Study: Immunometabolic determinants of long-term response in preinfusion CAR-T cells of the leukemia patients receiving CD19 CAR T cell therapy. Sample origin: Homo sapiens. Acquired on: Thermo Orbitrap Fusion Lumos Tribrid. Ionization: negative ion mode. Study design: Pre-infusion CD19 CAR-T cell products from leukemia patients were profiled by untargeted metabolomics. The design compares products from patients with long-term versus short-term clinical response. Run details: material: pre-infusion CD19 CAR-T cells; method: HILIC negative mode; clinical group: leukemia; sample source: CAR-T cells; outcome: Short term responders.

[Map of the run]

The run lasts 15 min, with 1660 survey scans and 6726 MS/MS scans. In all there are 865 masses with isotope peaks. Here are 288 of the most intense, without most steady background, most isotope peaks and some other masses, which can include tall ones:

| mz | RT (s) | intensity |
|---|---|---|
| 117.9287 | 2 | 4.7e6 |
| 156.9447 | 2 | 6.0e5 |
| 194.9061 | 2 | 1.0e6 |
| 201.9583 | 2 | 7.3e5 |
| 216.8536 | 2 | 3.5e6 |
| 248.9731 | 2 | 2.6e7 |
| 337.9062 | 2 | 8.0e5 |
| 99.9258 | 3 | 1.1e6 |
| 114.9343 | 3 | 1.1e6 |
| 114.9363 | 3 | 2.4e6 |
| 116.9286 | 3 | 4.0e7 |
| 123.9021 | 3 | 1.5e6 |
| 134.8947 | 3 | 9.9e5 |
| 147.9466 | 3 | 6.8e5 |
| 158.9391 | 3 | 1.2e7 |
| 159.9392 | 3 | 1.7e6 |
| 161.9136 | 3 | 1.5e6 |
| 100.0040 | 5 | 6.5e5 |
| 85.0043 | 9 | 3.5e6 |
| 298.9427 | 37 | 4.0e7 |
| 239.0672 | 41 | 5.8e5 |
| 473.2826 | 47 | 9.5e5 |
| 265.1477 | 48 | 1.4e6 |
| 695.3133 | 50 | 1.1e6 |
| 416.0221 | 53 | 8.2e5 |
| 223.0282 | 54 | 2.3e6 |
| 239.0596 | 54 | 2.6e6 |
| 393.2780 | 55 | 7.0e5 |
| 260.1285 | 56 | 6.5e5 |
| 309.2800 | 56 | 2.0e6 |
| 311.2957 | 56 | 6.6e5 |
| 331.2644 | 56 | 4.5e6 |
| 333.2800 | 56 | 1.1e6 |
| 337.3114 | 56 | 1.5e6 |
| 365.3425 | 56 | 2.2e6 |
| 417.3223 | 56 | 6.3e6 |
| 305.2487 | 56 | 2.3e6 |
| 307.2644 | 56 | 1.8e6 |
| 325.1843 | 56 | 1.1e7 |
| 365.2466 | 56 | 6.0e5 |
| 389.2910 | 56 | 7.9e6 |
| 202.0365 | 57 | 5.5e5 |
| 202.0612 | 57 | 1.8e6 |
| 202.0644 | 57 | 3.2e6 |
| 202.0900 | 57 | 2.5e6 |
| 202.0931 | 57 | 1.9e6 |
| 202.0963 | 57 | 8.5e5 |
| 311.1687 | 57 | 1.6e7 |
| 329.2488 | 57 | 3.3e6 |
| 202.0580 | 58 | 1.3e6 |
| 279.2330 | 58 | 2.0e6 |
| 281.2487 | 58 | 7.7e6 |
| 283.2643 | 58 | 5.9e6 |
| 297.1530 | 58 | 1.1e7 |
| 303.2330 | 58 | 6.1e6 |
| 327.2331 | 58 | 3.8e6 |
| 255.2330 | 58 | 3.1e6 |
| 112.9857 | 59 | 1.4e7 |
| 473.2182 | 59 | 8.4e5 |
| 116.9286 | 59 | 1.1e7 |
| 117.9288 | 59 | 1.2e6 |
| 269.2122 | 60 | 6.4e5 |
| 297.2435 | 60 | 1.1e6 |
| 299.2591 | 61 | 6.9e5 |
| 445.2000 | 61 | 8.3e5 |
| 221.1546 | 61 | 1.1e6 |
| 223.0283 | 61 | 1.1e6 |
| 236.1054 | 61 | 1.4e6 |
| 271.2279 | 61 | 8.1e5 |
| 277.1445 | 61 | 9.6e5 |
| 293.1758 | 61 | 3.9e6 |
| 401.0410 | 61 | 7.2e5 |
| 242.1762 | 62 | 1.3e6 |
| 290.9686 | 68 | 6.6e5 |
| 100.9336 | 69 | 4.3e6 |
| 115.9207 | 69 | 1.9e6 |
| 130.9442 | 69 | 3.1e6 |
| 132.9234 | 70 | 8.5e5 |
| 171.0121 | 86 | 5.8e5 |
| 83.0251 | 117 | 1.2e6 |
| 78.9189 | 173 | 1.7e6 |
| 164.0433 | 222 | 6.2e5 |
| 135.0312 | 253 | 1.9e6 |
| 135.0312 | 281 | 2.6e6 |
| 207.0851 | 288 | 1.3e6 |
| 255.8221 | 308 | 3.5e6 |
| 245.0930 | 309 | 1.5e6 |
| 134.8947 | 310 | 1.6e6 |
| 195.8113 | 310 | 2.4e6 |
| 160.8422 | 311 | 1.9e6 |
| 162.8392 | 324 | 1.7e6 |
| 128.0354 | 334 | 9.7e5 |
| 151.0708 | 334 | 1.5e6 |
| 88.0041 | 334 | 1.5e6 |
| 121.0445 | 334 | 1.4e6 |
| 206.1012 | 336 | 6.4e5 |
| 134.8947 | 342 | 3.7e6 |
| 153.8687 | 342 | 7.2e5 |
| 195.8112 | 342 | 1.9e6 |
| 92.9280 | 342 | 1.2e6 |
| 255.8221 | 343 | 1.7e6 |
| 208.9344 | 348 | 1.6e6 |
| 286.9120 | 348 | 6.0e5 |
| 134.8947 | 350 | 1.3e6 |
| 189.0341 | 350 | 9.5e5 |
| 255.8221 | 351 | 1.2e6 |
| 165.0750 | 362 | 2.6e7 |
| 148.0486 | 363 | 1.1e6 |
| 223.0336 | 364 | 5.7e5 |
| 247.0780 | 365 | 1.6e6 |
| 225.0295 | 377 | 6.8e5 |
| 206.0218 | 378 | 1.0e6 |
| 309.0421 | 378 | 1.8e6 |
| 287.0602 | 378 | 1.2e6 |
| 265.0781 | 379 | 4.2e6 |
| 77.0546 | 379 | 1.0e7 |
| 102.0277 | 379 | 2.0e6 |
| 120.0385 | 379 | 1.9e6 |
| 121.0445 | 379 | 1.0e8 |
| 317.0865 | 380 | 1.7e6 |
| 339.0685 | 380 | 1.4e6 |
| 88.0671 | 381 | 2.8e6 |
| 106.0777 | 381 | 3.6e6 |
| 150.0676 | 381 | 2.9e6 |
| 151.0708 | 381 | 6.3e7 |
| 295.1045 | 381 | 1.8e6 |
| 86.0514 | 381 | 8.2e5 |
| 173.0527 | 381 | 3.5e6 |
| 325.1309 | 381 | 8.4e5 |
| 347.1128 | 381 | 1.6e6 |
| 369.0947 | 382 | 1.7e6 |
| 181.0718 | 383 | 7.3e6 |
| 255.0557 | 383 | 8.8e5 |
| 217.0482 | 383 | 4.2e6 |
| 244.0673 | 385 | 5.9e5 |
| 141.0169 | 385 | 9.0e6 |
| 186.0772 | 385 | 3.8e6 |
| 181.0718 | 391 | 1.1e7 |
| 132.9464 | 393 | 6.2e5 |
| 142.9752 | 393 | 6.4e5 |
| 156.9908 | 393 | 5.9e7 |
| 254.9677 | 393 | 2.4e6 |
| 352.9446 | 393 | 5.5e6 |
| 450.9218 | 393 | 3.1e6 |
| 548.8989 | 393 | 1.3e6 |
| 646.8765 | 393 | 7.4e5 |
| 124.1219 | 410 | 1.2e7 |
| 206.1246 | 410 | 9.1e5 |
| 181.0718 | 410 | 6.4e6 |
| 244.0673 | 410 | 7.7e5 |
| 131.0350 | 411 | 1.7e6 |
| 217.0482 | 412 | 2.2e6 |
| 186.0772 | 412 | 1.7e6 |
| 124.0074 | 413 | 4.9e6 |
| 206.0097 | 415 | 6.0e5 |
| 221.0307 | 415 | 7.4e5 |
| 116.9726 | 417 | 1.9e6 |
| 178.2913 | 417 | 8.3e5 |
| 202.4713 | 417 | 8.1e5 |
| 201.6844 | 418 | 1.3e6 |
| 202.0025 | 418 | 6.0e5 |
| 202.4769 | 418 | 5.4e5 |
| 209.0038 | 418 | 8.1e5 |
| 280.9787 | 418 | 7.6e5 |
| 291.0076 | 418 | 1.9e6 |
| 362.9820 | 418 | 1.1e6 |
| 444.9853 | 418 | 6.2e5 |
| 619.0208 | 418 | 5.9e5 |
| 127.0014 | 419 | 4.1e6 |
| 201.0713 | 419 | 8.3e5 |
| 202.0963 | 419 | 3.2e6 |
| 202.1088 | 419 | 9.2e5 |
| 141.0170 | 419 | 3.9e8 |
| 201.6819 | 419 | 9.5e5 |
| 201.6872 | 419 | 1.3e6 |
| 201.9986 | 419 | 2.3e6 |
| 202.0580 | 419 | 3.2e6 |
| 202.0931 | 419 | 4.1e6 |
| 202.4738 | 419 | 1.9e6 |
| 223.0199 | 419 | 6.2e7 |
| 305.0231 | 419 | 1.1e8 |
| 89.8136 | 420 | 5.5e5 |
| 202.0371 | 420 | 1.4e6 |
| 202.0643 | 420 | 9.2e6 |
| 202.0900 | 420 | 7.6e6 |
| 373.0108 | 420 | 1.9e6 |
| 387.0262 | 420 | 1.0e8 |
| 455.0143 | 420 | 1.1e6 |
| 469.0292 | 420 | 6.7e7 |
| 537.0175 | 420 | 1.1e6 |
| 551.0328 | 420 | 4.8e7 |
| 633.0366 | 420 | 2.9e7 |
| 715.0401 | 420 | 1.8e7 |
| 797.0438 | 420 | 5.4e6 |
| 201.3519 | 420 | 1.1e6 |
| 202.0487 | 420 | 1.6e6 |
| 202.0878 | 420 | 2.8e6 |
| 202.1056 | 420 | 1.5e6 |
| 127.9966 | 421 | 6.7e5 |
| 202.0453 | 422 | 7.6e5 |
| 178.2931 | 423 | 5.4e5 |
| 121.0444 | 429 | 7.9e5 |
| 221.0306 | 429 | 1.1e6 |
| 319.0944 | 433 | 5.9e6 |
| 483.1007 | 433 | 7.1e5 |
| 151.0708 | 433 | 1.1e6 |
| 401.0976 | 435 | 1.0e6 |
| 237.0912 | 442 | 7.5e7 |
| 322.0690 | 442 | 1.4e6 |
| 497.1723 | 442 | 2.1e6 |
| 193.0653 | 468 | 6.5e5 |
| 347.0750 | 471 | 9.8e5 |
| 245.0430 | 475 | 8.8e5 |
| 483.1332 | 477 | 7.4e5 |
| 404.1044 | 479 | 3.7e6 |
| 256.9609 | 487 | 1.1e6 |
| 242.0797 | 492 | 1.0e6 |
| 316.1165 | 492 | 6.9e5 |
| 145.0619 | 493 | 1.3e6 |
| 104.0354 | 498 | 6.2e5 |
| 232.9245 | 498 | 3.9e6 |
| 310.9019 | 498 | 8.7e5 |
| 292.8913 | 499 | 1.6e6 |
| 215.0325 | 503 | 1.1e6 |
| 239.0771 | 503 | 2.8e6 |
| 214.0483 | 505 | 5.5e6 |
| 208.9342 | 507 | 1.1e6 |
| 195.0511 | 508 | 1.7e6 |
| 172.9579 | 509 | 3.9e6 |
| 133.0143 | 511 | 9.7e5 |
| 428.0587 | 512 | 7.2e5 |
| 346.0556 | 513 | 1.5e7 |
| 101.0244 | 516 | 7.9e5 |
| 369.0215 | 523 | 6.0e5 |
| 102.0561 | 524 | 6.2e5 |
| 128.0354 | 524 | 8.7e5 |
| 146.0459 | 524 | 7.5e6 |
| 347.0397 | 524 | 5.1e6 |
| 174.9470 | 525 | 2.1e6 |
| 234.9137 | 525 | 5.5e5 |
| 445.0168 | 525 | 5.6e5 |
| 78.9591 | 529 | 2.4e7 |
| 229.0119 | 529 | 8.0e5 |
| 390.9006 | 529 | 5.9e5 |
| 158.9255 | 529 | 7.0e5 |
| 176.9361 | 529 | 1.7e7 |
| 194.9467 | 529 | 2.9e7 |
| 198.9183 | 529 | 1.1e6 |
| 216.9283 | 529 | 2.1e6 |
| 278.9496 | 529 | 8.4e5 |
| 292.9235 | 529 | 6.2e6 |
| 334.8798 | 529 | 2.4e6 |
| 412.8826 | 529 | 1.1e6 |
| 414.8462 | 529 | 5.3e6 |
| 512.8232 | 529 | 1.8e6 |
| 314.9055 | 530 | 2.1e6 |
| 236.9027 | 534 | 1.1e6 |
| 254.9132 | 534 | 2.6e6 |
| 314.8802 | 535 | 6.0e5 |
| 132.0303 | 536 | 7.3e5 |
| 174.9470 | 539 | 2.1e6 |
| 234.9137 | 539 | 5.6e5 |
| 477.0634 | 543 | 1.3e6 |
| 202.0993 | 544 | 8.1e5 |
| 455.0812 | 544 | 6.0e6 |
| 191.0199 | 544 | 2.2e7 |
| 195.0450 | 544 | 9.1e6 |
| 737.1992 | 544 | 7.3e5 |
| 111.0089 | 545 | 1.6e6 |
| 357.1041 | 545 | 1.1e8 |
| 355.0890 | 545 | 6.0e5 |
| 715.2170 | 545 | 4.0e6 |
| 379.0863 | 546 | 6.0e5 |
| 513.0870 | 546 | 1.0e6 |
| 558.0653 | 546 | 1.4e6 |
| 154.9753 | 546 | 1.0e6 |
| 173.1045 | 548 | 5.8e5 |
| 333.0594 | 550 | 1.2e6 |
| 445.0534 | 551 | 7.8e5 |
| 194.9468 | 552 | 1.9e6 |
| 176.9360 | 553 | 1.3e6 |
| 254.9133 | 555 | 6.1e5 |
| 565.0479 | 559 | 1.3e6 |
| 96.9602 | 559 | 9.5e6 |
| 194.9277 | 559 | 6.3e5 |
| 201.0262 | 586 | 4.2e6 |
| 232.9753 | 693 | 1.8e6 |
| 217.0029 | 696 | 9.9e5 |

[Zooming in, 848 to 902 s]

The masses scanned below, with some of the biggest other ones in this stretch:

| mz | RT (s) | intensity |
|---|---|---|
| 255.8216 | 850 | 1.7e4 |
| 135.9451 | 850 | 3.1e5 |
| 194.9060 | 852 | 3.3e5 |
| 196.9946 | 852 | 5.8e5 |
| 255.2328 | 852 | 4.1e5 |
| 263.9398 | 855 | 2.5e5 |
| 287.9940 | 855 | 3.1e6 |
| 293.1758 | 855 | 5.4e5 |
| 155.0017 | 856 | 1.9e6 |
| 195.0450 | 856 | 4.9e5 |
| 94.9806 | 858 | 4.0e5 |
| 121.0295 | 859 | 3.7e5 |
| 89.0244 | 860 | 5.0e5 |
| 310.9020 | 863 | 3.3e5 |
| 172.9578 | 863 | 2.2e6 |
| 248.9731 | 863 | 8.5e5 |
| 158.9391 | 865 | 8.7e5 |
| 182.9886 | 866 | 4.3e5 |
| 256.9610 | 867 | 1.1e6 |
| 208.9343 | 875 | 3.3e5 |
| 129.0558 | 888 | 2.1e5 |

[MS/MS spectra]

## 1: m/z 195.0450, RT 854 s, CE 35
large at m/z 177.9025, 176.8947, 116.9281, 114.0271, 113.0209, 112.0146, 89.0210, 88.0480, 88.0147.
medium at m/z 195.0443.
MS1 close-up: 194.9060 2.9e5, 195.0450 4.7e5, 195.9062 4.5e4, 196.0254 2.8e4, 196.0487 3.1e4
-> Best ion formula, uncertain: C5H11N2O4S-. This spectrum alone may not be enough to confirm it. Much of the strong signal is not assigned to this ion.

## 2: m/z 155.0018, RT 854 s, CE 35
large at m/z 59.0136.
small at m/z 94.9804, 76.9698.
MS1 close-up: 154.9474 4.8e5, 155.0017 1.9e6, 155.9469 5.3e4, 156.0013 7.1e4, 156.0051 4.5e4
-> Best ion formula, uncertain: C3H7O5S-. This spectrum alone may not be enough to confirm it.
Peaks:
  m/z 59.0136 C2H3O2- (loss of CH4O3S)
Possible structures for C3H8O5S [M-H]- (probability):
  LLQ, O=S(=O)(O)CC(O)CO, p=45%
  2,2-dihydroxypropane-1-sulfonic acid, CC(O)(O)CS(=O)(=O)O, p=3%
  not listed, p=52%

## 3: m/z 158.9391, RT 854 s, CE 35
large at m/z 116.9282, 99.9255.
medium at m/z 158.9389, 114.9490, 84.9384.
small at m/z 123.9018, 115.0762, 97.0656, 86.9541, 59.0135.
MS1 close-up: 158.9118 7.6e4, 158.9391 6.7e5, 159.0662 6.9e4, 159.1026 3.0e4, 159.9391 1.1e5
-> Reads as inorganic or metal-containing ion.

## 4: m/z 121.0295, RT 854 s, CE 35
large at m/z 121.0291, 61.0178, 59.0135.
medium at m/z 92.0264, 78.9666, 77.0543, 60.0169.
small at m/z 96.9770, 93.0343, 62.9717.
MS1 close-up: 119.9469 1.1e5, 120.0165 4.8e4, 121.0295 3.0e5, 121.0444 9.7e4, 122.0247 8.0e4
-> C7H5O2-; most likely C7H6O2 as [M-H]-. No structure assigned.

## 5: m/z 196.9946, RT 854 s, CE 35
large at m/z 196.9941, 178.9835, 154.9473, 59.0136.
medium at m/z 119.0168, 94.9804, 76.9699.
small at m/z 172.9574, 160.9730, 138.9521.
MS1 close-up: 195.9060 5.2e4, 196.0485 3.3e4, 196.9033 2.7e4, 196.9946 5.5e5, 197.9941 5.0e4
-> Losses from the precursor: H2O to 178.9835, C3H6 to 154.9473. Candidate ion formulas, none certain: C5H9O4S2-, score 0.86. If right, neutral C5H10O4S2, [M-H]-. If C5H9O4S2-: assigned product ions: 178.9835 C5H7O3S2-, 154.9473 C2H3O4S2-, 119.0168 C4H7O2S-, 94.9804 CH3O3S-, 76.9699 CHO2S-, 59.0136 C2H3O2-.

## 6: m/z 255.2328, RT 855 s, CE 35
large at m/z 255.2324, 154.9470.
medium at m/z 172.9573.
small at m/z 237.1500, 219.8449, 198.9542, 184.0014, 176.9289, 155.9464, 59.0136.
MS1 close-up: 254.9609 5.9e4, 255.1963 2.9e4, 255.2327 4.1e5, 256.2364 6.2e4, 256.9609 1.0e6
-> Composition C16H31O2-; not identified further.

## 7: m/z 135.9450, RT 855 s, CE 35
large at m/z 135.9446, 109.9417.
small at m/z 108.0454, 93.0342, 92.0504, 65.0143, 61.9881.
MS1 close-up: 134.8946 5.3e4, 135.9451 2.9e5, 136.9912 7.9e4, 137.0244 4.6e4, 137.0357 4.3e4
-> Reads as inorganic or metal-containing ion.

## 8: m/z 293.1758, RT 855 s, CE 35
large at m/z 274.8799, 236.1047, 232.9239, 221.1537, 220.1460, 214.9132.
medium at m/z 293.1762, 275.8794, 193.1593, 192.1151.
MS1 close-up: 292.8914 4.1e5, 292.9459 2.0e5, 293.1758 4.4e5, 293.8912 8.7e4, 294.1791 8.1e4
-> C17H25O4-; most likely C17H26O4 as [M-H]-. No structure assigned. Much of the strong signal is not assigned to this ion. The spectrum may be mixed.

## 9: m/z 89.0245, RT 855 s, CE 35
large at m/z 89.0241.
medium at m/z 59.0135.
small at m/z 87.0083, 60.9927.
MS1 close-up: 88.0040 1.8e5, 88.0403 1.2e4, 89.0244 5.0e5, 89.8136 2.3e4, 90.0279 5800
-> C3H5O3-; most likely C3H6O3 as [M-H]-. No structure assigned.
Peaks:
  m/z 59.0135 C2H3O2- (loss of CH2O)
  m/z 60.9927 CHO3- (loss of C2H4)
  m/z 89.0241 C3H5O3- (precursor)
Possible structures for C3H6O3 [M-H]- (probability):
  3-hydroxypropionic acid, O=C(O)CCO, p=49%
  Dihydroxyacetone, O=C(CO)CO, p=14%
  oxetane-2,2-diol, OC1(O)CCO1, p=3%
  not listed, p=34%

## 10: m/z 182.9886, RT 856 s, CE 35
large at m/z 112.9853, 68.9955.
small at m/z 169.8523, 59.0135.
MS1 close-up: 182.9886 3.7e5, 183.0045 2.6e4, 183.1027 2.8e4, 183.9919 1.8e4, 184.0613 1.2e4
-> Composition C3HF6O2-; not identified further. Class: Organooxygen compounds. This scan alone may not settle the call.
Peaks:
  m/z 68.9955 CF3- (loss of C2HF3O2)
  m/z 112.9853 C2F3O2- (loss of CHF3)

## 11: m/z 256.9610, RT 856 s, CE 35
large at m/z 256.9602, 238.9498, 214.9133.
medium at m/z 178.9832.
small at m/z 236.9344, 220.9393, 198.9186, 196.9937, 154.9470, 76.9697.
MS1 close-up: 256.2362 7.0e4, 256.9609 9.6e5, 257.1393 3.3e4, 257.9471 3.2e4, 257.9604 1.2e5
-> Reads as inorganic or metal-containing ion.

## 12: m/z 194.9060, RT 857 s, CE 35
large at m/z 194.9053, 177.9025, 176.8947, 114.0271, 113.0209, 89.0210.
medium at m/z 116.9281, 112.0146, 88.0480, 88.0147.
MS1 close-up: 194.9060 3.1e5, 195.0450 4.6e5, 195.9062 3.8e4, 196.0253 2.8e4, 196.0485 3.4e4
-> Reads as metal adduct ion. The spectrum may be mixed.

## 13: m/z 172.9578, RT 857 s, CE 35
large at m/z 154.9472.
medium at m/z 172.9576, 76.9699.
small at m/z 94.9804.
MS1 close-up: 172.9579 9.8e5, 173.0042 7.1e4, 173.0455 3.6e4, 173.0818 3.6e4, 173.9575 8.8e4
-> Reads as inorganic or metal-containing ion.

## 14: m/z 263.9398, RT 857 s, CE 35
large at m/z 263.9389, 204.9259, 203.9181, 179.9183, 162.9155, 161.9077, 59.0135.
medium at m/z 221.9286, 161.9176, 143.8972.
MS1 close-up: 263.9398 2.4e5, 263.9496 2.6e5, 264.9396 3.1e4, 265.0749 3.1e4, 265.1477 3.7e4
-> Reads as inorganic or metal-containing ion. The spectrum may be mixed.

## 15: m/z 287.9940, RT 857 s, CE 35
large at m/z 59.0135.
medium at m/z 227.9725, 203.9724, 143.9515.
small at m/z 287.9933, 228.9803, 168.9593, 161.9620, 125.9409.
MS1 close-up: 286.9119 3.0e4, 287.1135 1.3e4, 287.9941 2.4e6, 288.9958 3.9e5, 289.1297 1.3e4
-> Small ions: 59.0135 C2H3O2-. Candidate ion formulas, none certain: C8H8N3O5P2-, score 0.10.

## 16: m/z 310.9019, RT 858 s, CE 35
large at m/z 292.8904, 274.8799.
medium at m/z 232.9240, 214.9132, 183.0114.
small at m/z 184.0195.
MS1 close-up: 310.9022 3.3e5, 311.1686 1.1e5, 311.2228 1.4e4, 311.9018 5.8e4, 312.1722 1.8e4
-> Losses from the precursor: H2O to 292.8904, 2 H2O to 274.8799.

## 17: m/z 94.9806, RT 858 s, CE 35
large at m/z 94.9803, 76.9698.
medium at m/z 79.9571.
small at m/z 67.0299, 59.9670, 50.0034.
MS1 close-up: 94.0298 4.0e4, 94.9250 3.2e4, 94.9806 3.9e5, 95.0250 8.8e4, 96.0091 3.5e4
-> Reads as inorganic or metal-containing ion.

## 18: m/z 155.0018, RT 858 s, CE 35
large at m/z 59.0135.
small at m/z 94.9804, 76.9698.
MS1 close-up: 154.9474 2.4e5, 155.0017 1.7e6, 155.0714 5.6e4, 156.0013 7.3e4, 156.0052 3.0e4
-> Best ion formula, uncertain: C3H7O5S-. This spectrum alone may not be enough to confirm it.
Peaks:
  m/z 59.0135 C2H3O2- (loss of CH4O3S)
Possible structures for C3H8O5S [M-H]- (probability):
  LLQ, O=S(=O)(O)CC(O)CO, p=45%
  2,2-dihydroxypropane-1-sulfonic acid, CC(O)(O)CS(=O)(=O)O, p=3%
  not listed, p=52%

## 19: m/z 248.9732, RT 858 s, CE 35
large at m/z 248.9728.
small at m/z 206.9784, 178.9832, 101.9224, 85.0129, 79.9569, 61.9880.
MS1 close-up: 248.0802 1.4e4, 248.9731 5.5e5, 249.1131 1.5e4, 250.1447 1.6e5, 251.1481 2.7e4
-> Reads as inorganic or metal-containing ion.

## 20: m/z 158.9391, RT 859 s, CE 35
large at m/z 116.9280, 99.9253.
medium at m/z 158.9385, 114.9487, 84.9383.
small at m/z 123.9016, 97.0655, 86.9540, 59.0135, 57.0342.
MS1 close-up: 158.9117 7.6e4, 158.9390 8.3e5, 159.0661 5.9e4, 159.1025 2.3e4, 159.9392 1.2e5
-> Reads as inorganic or metal-containing ion.

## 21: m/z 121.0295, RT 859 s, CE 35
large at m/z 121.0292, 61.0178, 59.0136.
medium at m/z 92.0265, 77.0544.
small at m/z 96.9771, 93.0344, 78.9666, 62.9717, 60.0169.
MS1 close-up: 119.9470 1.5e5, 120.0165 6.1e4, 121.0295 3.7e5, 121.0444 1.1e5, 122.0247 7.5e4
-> C7H5O2-; most likely C7H6O2 as [M-H]-. No structure assigned.

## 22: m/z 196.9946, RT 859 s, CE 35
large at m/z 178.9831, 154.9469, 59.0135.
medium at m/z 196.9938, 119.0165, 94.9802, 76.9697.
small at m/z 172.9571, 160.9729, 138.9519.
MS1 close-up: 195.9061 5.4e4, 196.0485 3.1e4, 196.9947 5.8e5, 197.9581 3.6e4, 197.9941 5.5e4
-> Losses from the precursor: H2O to 178.9831, C3H6 to 154.9469. Candidate ion formulas, none certain: C5H9O4S2-, score 0.83. If right, neutral C5H10O4S2, [M-H]-. If C5H9O4S2-: fragment formulas: 178.9831 C5H7O3S2-, 154.9469 C2H3O4S2-, 119.0165 C4H7O2S-, 94.9802 CH3O3S-, 76.9697 CHO2S-, 59.0135 C2H3O2-.

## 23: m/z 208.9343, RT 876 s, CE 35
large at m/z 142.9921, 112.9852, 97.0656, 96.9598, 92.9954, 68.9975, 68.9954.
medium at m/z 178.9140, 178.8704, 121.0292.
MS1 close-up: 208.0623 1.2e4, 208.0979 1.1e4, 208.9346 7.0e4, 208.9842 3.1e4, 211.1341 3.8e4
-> Unassigned.

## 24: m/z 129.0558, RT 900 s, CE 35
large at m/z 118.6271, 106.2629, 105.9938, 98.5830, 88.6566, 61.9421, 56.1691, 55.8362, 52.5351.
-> Composition C6H9O3-; not identified further. This scan alone may not settle the call. Much of the strong signal is not assigned to this ion.

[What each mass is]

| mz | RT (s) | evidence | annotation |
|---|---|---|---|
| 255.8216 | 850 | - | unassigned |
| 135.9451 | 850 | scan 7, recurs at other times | probably an inorganic or metal-containing ion (perhaps background, or a peak's tail) |
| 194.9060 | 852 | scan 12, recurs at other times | probably a metal adduct ion (perhaps background, or a peak's tail) |
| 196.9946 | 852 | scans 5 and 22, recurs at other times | unassigned (perhaps background, or a peak's tail) |
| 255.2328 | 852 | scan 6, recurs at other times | probably C16H31O2- (perhaps background, or a peak's tail) |
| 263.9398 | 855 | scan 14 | probably an inorganic or metal-containing ion |
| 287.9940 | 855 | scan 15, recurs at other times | unassigned (perhaps background, or a peak's tail) |
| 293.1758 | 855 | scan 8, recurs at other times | probably C17H26O4 [M-H]- (the spectrum may be mixed) (perhaps background, or a peak's tail) |
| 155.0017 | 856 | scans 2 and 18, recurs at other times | tentatively C3H7O5S- (perhaps background, or a peak's tail) |
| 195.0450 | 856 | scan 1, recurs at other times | tentatively C5H11N2O4S- (the spectrum may be mixed) (perhaps background, or a peak's tail) |
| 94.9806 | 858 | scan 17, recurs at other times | probably an inorganic or metal-containing ion (perhaps background, or a peak's tail) |
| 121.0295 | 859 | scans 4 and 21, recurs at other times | probably C7H6O2 [M-H]- (perhaps background, or a peak's tail) |
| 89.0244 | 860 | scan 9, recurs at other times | probably C3H6O3 [M-H]- (perhaps background, or a peak's tail) |
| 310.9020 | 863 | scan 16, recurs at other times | unassigned (perhaps background, or a peak's tail) |
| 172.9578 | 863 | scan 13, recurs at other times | probably an inorganic or metal-containing ion (perhaps background, or a peak's tail) |
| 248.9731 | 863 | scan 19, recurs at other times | probably an inorganic or metal-containing ion (perhaps background, or a peak's tail) |
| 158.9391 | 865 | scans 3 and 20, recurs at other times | probably an inorganic or metal-containing ion (perhaps background, or a peak's tail) |
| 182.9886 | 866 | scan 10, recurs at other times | probably C3HF6O2- (perhaps background, or a peak's tail) |
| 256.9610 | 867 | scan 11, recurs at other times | probably an inorganic or metal-containing ion (perhaps background, or a peak's tail) |
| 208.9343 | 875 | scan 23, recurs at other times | unassigned (perhaps background, or a peak's tail) |
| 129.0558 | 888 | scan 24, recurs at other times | probably C6H9O3- (the spectrum may be mixed) (perhaps background, or a peak's tail) |